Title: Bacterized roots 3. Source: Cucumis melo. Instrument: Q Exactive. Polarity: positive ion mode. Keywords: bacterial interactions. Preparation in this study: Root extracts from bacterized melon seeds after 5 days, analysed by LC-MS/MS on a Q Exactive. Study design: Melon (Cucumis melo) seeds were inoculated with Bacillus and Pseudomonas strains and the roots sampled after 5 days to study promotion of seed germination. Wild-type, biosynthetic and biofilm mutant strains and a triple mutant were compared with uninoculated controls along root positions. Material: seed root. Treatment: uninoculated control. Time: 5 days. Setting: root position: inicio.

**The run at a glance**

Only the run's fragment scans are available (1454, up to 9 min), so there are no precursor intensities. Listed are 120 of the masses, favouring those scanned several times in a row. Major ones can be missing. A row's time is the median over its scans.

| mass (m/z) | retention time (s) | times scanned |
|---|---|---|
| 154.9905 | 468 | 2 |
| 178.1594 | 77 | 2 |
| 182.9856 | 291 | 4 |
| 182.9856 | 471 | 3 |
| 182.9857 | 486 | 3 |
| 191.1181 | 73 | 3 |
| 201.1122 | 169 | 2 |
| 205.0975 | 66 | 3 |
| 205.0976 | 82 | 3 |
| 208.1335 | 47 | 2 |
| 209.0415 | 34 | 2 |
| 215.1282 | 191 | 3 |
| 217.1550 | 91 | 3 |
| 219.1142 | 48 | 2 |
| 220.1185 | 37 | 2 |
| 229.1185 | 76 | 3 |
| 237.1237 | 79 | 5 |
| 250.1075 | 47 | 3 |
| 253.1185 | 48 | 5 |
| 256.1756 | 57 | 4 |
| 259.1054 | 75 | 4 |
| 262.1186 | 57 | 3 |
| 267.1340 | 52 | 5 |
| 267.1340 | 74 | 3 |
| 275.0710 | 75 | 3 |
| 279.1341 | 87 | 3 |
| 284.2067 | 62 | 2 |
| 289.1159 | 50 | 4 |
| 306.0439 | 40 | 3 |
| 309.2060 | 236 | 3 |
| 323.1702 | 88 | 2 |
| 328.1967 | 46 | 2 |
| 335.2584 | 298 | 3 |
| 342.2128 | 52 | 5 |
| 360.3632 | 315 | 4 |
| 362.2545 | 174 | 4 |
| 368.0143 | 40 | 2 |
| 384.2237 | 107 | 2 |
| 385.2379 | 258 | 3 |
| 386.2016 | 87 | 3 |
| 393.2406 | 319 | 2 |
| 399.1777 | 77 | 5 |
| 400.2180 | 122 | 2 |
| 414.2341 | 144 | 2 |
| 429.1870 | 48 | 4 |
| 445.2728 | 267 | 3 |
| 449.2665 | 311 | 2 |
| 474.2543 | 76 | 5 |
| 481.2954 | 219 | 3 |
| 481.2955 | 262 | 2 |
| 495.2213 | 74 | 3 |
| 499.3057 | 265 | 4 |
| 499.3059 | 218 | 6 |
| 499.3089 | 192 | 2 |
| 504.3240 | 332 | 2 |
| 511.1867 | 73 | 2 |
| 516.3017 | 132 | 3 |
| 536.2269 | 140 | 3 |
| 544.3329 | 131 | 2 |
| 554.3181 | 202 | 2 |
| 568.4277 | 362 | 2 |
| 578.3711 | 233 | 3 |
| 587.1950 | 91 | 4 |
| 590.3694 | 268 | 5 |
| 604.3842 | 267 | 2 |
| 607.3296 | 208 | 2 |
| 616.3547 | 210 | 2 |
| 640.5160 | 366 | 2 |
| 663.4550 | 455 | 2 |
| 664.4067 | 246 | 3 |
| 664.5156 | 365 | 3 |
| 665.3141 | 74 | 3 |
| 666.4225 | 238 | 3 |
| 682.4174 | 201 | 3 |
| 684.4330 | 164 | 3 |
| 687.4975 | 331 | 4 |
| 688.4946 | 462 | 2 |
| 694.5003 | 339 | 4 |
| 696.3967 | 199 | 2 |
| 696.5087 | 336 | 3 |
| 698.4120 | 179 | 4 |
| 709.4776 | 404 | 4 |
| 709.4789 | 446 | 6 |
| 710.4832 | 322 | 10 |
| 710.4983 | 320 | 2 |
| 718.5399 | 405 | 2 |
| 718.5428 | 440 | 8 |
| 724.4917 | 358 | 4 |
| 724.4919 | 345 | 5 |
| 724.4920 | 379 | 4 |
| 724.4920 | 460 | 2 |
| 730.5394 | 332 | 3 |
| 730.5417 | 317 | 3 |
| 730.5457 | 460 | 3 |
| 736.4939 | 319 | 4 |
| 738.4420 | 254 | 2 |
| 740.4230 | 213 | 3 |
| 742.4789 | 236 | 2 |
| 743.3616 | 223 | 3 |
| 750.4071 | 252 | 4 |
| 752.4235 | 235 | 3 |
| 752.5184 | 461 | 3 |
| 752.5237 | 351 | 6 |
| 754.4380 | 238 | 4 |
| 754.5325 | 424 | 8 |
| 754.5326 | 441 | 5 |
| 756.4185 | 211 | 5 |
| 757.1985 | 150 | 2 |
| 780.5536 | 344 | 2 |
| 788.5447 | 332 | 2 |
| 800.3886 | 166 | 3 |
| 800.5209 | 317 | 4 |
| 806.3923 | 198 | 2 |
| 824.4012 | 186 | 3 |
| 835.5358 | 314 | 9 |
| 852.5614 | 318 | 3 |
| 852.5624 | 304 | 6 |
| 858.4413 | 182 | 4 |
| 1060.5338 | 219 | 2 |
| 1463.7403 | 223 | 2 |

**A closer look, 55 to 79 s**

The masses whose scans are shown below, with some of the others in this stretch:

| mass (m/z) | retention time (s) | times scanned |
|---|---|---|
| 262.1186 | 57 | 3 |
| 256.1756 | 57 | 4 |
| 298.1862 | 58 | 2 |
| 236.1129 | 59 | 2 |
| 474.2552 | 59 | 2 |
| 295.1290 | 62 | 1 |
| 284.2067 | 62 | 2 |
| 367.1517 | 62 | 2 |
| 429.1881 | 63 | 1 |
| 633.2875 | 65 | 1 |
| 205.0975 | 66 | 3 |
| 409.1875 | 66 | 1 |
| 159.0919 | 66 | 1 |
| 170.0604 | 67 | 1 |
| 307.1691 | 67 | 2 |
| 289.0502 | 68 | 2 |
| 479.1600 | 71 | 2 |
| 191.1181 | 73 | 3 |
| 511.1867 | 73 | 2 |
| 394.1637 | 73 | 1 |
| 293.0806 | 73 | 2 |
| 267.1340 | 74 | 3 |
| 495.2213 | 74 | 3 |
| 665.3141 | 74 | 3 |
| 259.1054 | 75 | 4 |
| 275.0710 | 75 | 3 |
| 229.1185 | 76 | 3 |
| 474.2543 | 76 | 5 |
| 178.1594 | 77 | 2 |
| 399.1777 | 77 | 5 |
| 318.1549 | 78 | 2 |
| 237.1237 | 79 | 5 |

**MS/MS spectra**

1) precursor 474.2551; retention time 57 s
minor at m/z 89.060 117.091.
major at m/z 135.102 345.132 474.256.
Best ion formula, uncertain: C19H40NO12+.
Peaks:
  89.060 C4H9O2+
  117.091 C6H13O2+
  135.102 C6H15O3+
  474.256 C19H40NO12+ (precursor)

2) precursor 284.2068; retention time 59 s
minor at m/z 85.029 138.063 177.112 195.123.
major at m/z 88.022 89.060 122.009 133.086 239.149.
Best ion formula, uncertain: C12H30NO6+. The call may need more than this one scan.
Peaks:
  85.029 C4H5O2+
  89.060 C4H9O2+
  133.086 C6H13O3+
  195.123 C8H19O5+ loss of C4H11NO
  239.149 C10H23O6+ loss of C2H7N

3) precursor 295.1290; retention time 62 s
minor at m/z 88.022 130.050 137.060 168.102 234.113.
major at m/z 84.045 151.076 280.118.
Best ion formula, uncertain: C14H19N2O5+.
Peaks:
  84.045 C4H6NO+
  130.050 C5H8NO3+
  137.060 C8H9O2+
  151.076 C9H11O2+
  168.102 C9H14NO2+
  234.113 C13H16NO3+ loss of CH3NO2

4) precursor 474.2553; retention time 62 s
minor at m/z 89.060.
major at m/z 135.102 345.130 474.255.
Best ion formula, uncertain: C19H40NO12+.
Peaks:
  89.060 C4H9O2+
  135.102 C6H15O3+
  474.255 C19H40NO12+ (precursor)

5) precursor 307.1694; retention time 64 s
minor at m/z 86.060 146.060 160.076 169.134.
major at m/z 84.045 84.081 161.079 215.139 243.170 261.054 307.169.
Candidate ion formulas, none certain: C13H27N2O4S+ 0.66. If right, neutral C13H26N2O4S, [M+H]+. Assuming C13H27N2O4S+: assigned product ions: 243.170 C12H23N2O3+, 215.139 C10H19N2O3+, 169.134 C9H17N2O+, 160.076 C10H10NO+, 146.060 C9H8NO+, 86.060 C4H8NO+, 84.081 C5H10N+, 84.045 C4H6NO+. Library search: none.

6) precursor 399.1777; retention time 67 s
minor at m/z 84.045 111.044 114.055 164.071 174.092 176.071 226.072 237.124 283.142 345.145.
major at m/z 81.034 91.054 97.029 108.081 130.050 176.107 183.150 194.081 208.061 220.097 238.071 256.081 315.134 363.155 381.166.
Likely metal adduct ion.

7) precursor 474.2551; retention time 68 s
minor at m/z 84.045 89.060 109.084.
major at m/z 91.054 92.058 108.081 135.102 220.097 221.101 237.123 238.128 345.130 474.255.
By mass alone: 135.102 C6H15O3+, 108.081 C7H10N+, 91.054 C7H7+, 89.060 C4H9O2+, 84.045 C4H6NO+. Often a marker: 91.054 (benzyl or tropylium); isomers are possible. No confident formula. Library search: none.

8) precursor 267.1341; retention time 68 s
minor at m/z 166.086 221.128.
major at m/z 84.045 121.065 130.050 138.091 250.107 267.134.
Likely gamma-glutamyltyramine, NC(CCC(=O)NCCc1ccc(O)cc1)C(=O)O (C13H18N2O4, [M+H]+).
Peaks:
  84.045 C4H6NO+
  121.065 C8H9O+
  130.050 C5H8NO3+
  138.091 C8H12NO+
  166.086 C9H12NO2+
  221.128 C12H17N2O2+ loss of CH2O2
  250.107 C13H16NO4+ loss of NH3
  267.134 C13H19N2O4+ (precursor)
Structure candidates for C13H18N2O4 [M+H]+, most likely first:
  gamma-glutamyltyramine, NC(CCC(=O)NCCc1ccc(O)cc1)C(=O)O 72%
  NC(=O)CCC(NCCc1ccc(O)cc1)C(=O)O 3%
  none of these 25%

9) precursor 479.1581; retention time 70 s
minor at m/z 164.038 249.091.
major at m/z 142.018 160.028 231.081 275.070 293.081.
Candidate ion formulas, none certain: C22H28N2O8P+ 0.46. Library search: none.

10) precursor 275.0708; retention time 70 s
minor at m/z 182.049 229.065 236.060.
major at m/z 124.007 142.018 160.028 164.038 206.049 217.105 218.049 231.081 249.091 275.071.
Likely calcium adduct ion: CaC12H15N2O3+.

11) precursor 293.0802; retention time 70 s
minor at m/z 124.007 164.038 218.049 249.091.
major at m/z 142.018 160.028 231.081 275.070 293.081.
Likely calcium adduct ion: CaC12H17N2O4+.

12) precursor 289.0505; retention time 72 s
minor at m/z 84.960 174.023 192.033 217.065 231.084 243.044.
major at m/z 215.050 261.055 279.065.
Losses from the precursor: CO to 261.055, C2H2O3 to 215.050. No confident formula. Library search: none.

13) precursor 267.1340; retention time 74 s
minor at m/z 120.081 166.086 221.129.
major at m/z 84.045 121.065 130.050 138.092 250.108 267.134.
Likely gamma-glutamyltyramine, NC(CCC(=O)NCCc1ccc(O)cc1)C(=O)O (C13H18N2O4, [M+H]+).
Peaks:
  84.045 C4H6NO+
  120.081 C8H10N+
  121.065 C8H9O+
  130.050 C5H8NO3+
  138.092 C8H12NO+
  166.086 C9H12NO2+
  221.129 C12H17N2O2+ loss of CH2O2
  250.108 C13H16NO4+ loss of NH3
  267.134 C13H19N2O4+ (precursor)
Structure candidates for C13H18N2O4 [M+H]+, most likely first:
  gamma-glutamyltyramine, NC(CCC(=O)NCCc1ccc(O)cc1)C(=O)O 71%
  NC(=O)CCC(NCCc1ccc(O)cc1)C(=O)O 3%
  none of these 26%

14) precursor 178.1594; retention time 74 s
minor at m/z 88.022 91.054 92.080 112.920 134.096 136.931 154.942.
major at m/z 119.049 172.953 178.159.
Best ion formula, uncertain: C12H20N+. The call may need more than this one scan.

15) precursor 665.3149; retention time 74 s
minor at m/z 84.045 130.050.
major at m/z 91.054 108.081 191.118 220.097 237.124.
By mass alone: 130.050 C5H8NO3+, 108.081 C7H10N+, 91.054 C7H7+, 84.045 C4H6NO+. Often a marker: 91.054 (benzyl or tropylium); isomers are possible. Candidate ion formulas, none certain: C29H49N2O15+ 0.17. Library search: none.

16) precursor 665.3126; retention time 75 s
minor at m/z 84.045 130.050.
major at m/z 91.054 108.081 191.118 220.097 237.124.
By mass alone: 130.050 C5H8NO3+, 108.081 C7H10N+, 91.054 C7H7+, 84.045 C4H6NO+. Often a marker: 91.054 (benzyl or tropylium); isomers are possible. Candidate ion formulas, none certain: C29H49N2O15+ 0.16. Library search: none.

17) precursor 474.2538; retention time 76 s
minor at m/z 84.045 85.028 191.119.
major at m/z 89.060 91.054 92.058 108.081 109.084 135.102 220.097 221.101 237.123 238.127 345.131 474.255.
By mass alone: 135.102 C6H15O3+, 108.081 C7H10N+, 91.054 C7H7+, 89.060 C4H9O2+. Often a marker: 91.054 (benzyl or tropylium); isomers are possible. No confident formula. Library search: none.

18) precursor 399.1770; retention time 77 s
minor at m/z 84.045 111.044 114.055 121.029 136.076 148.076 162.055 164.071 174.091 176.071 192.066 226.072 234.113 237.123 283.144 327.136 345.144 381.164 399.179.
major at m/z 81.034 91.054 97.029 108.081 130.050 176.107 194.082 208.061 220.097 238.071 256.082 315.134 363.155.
Likely metal adduct ion.

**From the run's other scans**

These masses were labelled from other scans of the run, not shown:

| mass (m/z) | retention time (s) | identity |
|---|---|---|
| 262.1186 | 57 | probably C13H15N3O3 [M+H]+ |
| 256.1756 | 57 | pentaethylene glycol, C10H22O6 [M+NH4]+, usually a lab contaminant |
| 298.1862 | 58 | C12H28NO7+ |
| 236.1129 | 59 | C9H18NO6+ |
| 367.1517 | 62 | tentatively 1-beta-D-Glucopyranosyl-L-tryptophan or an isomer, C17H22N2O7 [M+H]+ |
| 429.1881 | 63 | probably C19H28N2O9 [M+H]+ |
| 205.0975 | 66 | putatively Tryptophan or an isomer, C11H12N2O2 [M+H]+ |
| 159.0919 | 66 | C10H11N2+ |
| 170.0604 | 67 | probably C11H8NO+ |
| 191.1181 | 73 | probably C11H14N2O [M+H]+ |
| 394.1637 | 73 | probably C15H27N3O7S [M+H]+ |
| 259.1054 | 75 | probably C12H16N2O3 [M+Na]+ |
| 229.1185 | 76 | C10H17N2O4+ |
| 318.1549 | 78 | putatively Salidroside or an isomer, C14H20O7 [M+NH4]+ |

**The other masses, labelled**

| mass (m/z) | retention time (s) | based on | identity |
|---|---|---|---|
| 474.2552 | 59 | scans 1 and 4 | tentatively C19H40NO12+ |
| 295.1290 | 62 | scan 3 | tentatively C14H19N2O5+ |
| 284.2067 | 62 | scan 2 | tentatively C12H30NO6+ |
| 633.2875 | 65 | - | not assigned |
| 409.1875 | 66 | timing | probably [2M+H]+ of the molecule that gives 205.0975 (putatively Tryptophan or an isomer) |
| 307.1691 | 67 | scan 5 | not assigned |
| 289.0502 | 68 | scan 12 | not assigned |
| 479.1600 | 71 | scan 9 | not assigned |
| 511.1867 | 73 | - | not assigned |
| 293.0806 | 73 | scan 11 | probably a calcium adduct ion |
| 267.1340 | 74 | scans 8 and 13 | likely gamma-glutamyltyramine, C13H18N2O4 [M+H]+ |
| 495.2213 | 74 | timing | probably [2M+Na]+ of the molecule that gives 259.1054 (C12H16N2O3) |
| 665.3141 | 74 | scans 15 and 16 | not assigned |
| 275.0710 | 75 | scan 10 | probably a calcium adduct ion |
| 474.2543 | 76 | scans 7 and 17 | not assigned |
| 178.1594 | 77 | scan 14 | tentatively C12H20N+ |
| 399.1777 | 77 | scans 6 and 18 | probably a metal adduct ion |
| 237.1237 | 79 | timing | probably [M+H]+ of the molecule that gives 259.1054 (C12H16N2O3) |

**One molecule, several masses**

- At 66 s, 2 masses probably come from one molecule, putatively Tryptophan or an isomer (C11H12N2O2): 205.0975 [M+H]+ and 409.1875 [2M+H]+.
- At 75 s, 3 masses probably come from one molecule, C12H16N2O3: 259.1054 [M+Na]+, 237.1237 [M+H]+ and 495.2213 [2M+Na]+.